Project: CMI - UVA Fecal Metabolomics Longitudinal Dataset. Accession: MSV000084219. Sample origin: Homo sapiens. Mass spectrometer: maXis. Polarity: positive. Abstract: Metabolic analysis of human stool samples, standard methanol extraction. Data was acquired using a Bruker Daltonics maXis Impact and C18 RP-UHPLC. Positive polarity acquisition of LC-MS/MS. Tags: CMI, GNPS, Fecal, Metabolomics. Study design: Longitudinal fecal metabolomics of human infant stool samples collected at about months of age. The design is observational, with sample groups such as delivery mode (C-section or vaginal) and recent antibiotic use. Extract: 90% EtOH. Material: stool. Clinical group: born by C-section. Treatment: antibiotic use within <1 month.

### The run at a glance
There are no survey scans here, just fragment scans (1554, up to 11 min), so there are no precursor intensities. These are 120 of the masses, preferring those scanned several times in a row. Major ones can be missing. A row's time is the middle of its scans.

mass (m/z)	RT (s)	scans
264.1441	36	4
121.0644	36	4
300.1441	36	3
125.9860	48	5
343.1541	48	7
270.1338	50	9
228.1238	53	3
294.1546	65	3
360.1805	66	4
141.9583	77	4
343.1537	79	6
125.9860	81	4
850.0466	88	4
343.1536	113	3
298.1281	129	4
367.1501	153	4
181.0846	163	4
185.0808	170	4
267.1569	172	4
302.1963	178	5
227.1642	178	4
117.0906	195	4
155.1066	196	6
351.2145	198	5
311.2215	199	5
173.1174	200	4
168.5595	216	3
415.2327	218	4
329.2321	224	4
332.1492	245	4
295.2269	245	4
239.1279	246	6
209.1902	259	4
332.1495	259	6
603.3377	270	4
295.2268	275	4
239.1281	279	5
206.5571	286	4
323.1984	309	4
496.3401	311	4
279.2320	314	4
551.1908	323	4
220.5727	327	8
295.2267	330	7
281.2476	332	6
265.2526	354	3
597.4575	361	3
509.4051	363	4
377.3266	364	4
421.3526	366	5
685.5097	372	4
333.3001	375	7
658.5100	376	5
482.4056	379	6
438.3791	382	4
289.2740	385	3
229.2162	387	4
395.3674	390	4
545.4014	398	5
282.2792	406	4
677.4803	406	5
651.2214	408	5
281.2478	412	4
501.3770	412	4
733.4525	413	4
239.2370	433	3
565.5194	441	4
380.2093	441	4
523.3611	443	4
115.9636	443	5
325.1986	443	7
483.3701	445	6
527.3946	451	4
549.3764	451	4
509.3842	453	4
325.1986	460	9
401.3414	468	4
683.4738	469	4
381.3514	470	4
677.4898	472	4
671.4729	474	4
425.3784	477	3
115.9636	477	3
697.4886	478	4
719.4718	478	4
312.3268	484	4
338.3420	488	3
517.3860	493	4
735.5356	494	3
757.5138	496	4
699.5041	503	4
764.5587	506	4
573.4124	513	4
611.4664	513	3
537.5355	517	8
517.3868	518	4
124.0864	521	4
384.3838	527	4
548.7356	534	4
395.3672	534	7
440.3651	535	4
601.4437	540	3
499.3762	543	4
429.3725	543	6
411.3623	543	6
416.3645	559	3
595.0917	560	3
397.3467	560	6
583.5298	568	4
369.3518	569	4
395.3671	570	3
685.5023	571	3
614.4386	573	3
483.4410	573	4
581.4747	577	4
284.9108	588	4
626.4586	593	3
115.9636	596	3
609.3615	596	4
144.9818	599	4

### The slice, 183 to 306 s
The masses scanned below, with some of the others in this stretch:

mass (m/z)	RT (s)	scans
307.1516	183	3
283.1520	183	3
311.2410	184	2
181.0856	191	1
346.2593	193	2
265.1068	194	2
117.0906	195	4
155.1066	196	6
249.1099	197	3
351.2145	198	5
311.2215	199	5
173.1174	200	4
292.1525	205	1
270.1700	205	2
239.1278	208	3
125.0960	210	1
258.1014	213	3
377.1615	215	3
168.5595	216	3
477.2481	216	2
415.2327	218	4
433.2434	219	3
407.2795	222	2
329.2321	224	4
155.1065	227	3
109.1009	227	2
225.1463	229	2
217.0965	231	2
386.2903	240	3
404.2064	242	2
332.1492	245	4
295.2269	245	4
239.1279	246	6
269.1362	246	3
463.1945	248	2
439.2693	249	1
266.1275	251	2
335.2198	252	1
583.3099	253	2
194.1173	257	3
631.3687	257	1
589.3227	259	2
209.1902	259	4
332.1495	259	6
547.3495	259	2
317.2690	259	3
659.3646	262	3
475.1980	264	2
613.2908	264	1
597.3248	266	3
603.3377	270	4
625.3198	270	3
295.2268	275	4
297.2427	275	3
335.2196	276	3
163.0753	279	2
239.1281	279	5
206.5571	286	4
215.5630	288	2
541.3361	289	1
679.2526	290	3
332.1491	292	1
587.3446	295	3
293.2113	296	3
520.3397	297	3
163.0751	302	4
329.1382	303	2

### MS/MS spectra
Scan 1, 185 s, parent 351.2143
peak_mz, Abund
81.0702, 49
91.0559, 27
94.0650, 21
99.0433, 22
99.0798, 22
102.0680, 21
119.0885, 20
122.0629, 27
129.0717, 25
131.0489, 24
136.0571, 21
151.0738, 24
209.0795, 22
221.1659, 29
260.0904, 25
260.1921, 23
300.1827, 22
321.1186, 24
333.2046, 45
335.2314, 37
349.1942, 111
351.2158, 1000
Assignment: Fragments with one fitting formula: 99.0798 C6H11O+, 94.0650 C6H8N+, 81.0702 C6H9+. No confident formula. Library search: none.

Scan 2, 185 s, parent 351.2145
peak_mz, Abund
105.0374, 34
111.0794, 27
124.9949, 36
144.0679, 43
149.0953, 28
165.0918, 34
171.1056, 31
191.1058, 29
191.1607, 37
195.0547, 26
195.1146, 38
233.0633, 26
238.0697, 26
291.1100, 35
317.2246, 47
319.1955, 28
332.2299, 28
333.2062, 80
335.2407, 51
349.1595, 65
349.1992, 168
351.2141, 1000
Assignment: Best ion formula, uncertain: C18H32NaO5+. Another ion of the same compound would help confirm this.

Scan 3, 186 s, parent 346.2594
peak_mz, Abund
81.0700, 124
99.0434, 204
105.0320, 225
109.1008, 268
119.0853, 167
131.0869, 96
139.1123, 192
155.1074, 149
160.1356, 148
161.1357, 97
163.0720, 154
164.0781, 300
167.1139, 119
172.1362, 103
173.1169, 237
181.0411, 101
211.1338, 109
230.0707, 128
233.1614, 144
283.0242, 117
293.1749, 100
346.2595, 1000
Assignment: Composition C18H36NO5+; not identified further. This scan alone may not settle the call.

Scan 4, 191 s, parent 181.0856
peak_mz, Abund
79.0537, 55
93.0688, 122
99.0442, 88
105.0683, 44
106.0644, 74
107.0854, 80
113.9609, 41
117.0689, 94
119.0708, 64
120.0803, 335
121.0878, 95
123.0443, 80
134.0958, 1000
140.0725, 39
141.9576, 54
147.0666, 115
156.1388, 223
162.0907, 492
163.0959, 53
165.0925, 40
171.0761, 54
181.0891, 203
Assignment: Fragments with one fitting formula: 123.0443 C7H7O2+, 120.0803 C8H10N+, 107.0854 C8H11+, 106.0644 C7H8N+, 99.0442 C5H7O2+, 79.0537 C6H7+. Often a marker: 120.0803 (phenylalanine immonium); isomers are possible. No confident formula. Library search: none.

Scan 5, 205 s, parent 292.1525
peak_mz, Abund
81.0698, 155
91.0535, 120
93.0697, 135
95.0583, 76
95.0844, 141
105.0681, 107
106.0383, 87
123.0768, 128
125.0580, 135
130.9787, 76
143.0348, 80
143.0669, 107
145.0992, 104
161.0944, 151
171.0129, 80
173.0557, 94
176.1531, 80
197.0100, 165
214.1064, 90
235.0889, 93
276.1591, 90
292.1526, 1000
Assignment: Best ion formula, uncertain: C14H23NNaO4+. Another ion of the same compound would help confirm this.

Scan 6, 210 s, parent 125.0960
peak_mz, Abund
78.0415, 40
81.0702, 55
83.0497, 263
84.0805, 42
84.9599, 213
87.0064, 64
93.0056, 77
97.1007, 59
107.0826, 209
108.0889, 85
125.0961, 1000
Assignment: Neutral losses: CO to 97.1007, C3H6 to 83.0497. Fragments with one fitting formula: 97.1007 C7H13+, 84.0805 C5H10N+, 81.0702 C6H9+. Often a marker: 84.0805 (lysine or pipecolate immonium); isomers are possible. No confident formula. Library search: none.

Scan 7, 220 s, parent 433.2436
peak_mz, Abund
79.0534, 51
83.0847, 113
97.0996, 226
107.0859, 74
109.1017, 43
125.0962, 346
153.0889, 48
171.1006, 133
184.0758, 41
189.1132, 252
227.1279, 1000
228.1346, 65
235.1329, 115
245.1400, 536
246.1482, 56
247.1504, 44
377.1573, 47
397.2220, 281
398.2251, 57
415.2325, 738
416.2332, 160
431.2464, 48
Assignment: Best ion formula, uncertain: C21H37O9+.
Peak assignments: 79.0534 = C6H7+; 83.0847 = C6H11+; 107.0859 = C8H11+; 109.1017 = C8H13+; 125.0962 = C8H13O+; 171.1006 = C9H15O3+; 227.1279 = C12H19O4+; 235.1329 = C14H19O3+; 397.2220 = C21H33O7+ (loss of 2 H2O); 415.2325 = C21H35O8+ (loss of H2O)

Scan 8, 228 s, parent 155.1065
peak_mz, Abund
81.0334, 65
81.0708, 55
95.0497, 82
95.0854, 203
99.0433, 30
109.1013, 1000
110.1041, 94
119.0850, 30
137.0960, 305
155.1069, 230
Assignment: Composition C9H15O2+; not identified further.
Peak assignments: 81.0334 = C5H5O+ (loss of C4H10O); 95.0497 = C6H7O+ (loss of C3H8O); 95.0854 = C7H11+ (loss of C2H4O2); 109.1013 = C8H13+ (loss of CH2O2); 137.0960 = C9H13O+ (loss of H2O); 155.1069 = C9H15O2+ (precursor)

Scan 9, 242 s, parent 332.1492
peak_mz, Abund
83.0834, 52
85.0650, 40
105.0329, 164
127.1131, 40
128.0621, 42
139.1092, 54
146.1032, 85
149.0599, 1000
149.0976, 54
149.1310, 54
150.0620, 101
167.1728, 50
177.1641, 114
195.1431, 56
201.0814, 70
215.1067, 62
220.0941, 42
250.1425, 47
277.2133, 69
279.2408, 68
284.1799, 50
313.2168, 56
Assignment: Composition C18H22NO5+; not identified further.
Peak assignments: 105.0329 = C7H5O+; 149.0599 = C9H9O2+; 215.1067 = C14H15O2+; 250.1425 = C14H20NO3+ (loss of C4H2O2)

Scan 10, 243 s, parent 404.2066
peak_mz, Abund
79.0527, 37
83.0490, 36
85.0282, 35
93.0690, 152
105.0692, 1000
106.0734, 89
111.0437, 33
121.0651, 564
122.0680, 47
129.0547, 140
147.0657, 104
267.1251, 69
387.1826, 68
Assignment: Ion C22H30NO6+, likely [M+NH4]+ of C22H26O6; structure open.
Candidates for C22H26O6 [M+NH4]+, with the chance of each: Cc1ccc(C2OC3COC(c4ccc(C)cc4)OC3C(C(O)CO)O2)cc1, p=47%; Cc1ccc(C2OCC(C(O)C(O)C3COC(c4ccc(C)cc4)O3)O2)cc1, p=9%; Cc1ccccc1C1OC2COC(c3ccccc3C)OC2C(C(O)CO)O1, p=4%; Cc1ccc(C2OCC(C3OC(c4ccc(C)cc4)OC3C(O)CO)O2)cc1, p=3%; none of these, p=37%
Peak assignments: 93.0690 = C7H9+; 105.0692 = C8H9+; 121.0651 = C8H9O+; 129.0547 = C6H9O3+; 147.0657 = C6H11O4+

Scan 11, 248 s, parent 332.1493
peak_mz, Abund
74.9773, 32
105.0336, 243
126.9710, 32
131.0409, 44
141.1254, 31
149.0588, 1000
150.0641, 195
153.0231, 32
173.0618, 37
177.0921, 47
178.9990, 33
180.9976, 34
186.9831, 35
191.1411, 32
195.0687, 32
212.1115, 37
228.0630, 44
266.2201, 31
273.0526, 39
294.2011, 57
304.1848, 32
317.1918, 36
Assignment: Composition C18H22NO5+; not identified further.
Peak assignments: 105.0336 = C7H5O+; 149.0588 = C9H9O2+

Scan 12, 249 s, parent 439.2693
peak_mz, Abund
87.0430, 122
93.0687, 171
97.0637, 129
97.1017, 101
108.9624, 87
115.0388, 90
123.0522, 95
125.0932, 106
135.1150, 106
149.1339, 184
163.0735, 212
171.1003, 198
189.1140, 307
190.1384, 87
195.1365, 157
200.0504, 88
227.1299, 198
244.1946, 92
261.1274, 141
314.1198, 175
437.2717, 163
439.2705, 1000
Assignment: Fragments with one fitting formula: 115.0388 C5H7O3+. No confident formula. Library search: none.

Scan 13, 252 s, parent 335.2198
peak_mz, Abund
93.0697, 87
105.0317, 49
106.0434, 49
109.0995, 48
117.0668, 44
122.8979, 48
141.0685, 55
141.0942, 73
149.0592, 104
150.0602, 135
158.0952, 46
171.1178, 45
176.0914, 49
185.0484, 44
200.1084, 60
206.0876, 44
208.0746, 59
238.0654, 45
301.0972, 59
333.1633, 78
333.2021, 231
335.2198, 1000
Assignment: Best ion formula, uncertain: C18H32NaO4+.

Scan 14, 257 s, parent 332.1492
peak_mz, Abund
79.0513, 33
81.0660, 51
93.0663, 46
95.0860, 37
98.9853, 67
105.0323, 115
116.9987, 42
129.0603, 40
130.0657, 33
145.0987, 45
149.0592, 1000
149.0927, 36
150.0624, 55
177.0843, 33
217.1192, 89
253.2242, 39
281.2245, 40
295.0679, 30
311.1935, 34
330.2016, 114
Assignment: Composition C18H22NO5+; not identified further.
Peak assignments: 105.0323 = C7H5O+; 149.0592 = C9H9O2+

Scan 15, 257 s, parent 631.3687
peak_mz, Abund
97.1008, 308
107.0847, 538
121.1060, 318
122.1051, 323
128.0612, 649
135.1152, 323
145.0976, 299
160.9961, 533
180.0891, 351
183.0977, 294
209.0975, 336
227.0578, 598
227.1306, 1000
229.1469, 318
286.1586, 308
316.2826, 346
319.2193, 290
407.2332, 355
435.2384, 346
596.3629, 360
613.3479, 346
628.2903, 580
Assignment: Fragments with one fitting formula: 107.0847 C8H11+, 97.1008 C7H13+. No confident formula. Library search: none.

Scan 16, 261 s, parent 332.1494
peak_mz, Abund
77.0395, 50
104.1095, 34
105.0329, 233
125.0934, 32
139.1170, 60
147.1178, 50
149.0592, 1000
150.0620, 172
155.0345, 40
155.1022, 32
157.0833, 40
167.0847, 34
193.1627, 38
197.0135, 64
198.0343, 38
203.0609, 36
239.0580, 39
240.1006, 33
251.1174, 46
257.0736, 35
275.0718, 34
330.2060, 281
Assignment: Composition C18H22NO5+; not identified further.
Peak assignments: 105.0329 = C7H5O+; 149.0592 = C9H9O2+; 155.0345 = C7H7O4+

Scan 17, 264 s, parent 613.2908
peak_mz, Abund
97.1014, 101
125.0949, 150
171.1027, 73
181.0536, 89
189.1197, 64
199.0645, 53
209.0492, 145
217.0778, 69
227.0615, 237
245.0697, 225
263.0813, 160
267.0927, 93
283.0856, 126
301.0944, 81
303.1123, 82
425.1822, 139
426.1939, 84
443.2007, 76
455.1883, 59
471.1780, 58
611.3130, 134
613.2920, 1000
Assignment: Fragments with one fitting formula: 97.1014 C7H13+. No confident formula. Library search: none.

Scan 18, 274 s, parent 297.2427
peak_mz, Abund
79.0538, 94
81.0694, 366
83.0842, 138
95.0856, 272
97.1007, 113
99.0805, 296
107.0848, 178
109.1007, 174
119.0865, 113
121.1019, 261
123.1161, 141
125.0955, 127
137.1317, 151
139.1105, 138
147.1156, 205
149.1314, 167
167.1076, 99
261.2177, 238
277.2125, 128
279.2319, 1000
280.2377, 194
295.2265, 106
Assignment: Composition C18H33O3+; not identified further.
Peak assignments: 79.0538 = C6H7+; 81.0694 = C6H9+; 95.0856 = C7H11+; 97.1007 = C7H13+; 99.0805 = C6H11O+; 107.0848 = C8H11+; 109.1007 = C8H13+; 121.1019 = C9H13+; 123.1161 = C9H15+; 125.0955 = C8H13O+; 137.1317 = C10H17+; 139.1105 = C9H15O+; 147.1156 = C11H15+; 149.1314 = C11H17+; 279.2319 = C18H31O2+ (loss of H2O)

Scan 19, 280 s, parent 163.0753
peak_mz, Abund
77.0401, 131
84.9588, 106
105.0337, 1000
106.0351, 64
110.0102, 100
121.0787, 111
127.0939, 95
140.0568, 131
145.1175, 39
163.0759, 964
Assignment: Ion C10H11O2+, likely [M+H]+ of C10H10O2; structure open.
Candidates for C10H10O2 [M+H]+, with the chance of each: Benzoylacetone, CC(=O)CC(=O)c1ccccc1, p=44%; [6-(2-methoxyethenyl)cyclohexa-2,4-dien-1-ylidene]methanone, COC=CC1C=CC=CC1=C=O, p=15%; 1-(7-methoxycyclohepta-1,3,4,6-tetraen-1-yl)ethanone, COC1=CC=C=CC=C1C(C)=O, p=8%; none of these, p=33%
Peak assignments: 105.0337 = C7H5O+ (loss of C3H6O); 163.0759 = C10H11O2+ (precursor)

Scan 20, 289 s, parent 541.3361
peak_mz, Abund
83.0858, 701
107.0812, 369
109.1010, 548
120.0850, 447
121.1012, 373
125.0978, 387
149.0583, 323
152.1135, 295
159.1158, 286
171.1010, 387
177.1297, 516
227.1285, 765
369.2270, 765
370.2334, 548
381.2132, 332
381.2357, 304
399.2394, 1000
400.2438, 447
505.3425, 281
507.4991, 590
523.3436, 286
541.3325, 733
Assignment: Fragments with one fitting formula: 171.1010 C9H15O3+, 121.1012 C9H13+, 109.1010 C8H13+, 107.0812 C3H11N2O2+, 83.0858 C6H11+. No confident formula. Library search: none.

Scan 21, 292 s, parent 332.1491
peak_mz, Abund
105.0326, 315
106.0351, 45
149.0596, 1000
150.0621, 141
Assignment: Best structure, with high confidence: Diethylene glycol dibenzoate, O=C(OCCOCCOC(=O)c1ccccc1)c1ccccc1 (C18H18O5, [M+NH4]+). Class: Benzene and substituted derivatives.
Candidates for C18H18O5 [M+NH4]+, with the chance of each: Diethylene glycol dibenzoate, O=C(OCCOCCOC(=O)c1ccccc1)c1ccccc1, p=97%; none of these, p=3%
Peak assignments: 105.0326 = C7H5O+ benzoyl; 149.0596 = C9H9O2+

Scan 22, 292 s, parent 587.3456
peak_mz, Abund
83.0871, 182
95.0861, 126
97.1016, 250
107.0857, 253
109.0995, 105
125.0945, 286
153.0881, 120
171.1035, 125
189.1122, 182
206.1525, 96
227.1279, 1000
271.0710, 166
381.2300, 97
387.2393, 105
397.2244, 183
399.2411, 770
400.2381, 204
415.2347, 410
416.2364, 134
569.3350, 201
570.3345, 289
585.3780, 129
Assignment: C29H44FN8O4+ fits the precursor's mass; [M+H]+ of C29H43FN8O4. Structure not assigned.
Peak assignments: 95.0861 = C7H11+; 97.1016 = C7H13+; 171.1035 = C7H12FN4+; 271.0710 = C14H11N2O4+; 415.2347 = C20H28FN8O+; 569.3350 = C29H42FN8O3+ (loss of H2O)

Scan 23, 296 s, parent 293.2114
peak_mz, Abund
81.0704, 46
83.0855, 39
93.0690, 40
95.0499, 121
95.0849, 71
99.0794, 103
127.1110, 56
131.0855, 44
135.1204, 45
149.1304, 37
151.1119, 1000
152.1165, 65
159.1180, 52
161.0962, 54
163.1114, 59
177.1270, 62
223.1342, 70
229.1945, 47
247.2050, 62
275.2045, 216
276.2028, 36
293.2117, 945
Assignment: Composition C18H29O3+; not identified further.
Candidates for C18H28O3 [M+H]+, with the chance of each: CCCCCc1ccc(C=CCCCCCCC(=O)O)o1 (in silico), p=12%; none of these, p=88%
Peak assignments: 81.0704 = C6H9+; 93.0690 = C7H9+; 95.0849 = C7H11+; 99.0794 = C6H11O+; 127.1110 = C8H15O+; 131.0855 = C10H11+; 151.1119 = C10H15O+; 161.0962 = C11H13O+; 163.1114 = C11H15O+; 177.1270 = C12H17O+; 229.1945 = C17H25+ (loss of CH2O2 + H2O); 247.2050 = C17H27O+ (loss of CH2O2); 293.2117 = C18H29O3+ (precursor)

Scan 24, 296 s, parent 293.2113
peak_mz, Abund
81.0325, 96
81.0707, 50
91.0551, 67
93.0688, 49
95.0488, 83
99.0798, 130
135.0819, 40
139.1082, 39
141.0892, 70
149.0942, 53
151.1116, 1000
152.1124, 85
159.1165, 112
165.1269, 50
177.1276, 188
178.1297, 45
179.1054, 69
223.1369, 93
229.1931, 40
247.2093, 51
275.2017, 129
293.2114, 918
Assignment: Composition C18H29O3+; not identified further.
Candidates for C18H28O3 [M+H]+, with the chance of each: CCCCCc1ccc(C=CCCCCCCC(=O)O)o1 (in silico), p=12%; none of these, p=88%
Peak assignments: 81.0325 = C5H5O+; 93.0688 = C7H9+; 95.0488 = C6H7O+; 99.0798 = C6H11O+; 151.1116 = C10H15O+; 159.1165 = C12H15+; 165.1269 = C11H17O+; 177.1276 = C12H17O+; 179.1054 = C11H15O2+; 293.2114 = C18H29O3+ (precursor)

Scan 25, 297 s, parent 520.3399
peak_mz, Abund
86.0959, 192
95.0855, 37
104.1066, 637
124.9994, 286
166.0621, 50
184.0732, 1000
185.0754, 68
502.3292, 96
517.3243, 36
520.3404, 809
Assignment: LPC 18:2, C26H50NO7P, [M+H]+; lysophosphatidylcholine by its class-specific fragments. The chain is known only by its carbons and double bonds.
Peak assignments: 86.0959 = C5H12N+; 104.1066 = C5H14NO+; 124.9994 = C2H6O4P+; 166.0621 = C5H13NO3P+; 184.0732 = C5H15NO4P+; 502.3292 = C26H49NO6P+ (loss of H2O); 520.3404 = C26H51NO7P+ (precursor)

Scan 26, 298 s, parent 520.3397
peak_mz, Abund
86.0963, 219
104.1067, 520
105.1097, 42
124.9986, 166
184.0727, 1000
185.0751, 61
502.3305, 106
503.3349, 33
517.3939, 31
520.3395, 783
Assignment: Fragments are those of a lysophosphatidylcholine. Mass fits LPC 18:2, C26H50NO7P, as [M+H]+.
Peak assignments: 86.0963 = C5H12N+; 104.1067 = C5H14NO+; 124.9986 = C2H6O4P+; 184.0727 = C5H15NO4P+; 520.3395 = C26H51NO7P+ (precursor)

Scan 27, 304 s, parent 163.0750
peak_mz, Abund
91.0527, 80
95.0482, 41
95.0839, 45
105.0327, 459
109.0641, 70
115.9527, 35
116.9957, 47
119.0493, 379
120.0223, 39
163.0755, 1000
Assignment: Composition C10H11O2+; not identified further.
Peak assignments: 95.0482 = C6H7O+ (loss of C4H4O); 105.0327 = C7H5O+ (loss of C3H6O); 109.0641 = C7H9O+ (loss of C3H2O); 119.0493 = C8H7O+ (loss of C2H4O); 163.0755 = C10H11O2+ (precursor)

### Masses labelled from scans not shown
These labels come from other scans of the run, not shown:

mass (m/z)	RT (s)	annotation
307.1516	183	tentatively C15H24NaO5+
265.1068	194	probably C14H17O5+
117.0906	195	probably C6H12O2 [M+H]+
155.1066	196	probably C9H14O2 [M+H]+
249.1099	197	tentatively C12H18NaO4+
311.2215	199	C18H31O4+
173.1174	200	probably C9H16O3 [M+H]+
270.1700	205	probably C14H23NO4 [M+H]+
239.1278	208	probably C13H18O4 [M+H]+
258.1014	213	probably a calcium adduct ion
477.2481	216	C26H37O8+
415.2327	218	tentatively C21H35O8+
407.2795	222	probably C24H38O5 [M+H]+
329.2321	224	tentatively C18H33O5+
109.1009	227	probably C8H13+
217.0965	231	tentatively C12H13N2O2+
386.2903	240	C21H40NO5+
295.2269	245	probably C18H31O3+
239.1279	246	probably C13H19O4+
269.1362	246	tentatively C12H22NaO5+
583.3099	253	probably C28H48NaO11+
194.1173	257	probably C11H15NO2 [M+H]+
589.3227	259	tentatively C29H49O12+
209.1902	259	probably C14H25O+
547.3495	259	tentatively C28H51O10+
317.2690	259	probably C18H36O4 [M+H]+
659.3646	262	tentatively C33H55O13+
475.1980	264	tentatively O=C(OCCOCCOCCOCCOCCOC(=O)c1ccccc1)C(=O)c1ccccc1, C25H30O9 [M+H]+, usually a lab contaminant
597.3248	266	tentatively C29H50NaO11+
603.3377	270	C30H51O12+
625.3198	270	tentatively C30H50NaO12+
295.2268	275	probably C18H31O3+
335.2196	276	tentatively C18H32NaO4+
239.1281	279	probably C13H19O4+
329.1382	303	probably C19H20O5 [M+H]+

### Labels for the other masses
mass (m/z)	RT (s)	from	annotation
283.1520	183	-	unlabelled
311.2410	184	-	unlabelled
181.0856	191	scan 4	unlabelled
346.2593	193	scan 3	probably C18H36NO5+
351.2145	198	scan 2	tentatively C18H32NaO5+
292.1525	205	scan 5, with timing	probably [M+Na]+ of the molecule that gives 270.1700 (C14H23NO4)
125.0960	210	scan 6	unlabelled
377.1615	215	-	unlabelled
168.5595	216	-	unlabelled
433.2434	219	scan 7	tentatively C21H37O9+
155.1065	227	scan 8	C9H15O2+
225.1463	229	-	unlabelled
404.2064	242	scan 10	probably C22H26O6 [M+NH4]+
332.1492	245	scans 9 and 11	C18H22NO5+
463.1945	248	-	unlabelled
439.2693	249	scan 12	unlabelled
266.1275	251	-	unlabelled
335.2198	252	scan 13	tentatively C18H32NaO4+
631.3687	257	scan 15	unlabelled
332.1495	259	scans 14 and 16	C18H22NO5+
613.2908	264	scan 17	unlabelled
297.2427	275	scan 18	C18H33O3+
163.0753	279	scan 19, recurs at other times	probably C10H10O2 [M+H]+ (perhaps background, or a peak's tail)
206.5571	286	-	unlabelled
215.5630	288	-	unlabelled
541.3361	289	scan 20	unlabelled
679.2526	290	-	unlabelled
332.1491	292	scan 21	Diethylene glycol dibenzoate, C18H18O5 [M+NH4]+, usually a lab contaminant
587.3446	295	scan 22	probably C29H43FN8O4 [M+H]+
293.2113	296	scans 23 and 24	C18H29O3+
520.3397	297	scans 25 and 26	LPC 18:2, C26H50NO7P [M+H]+
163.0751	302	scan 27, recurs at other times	C10H11O2+ (perhaps background, or a peak's tail)

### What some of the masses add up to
- At 205 s, 2 masses probably come from one molecule, C14H23NO4: 270.1700 [M+H]+ and 292.1525 [M+Na]+.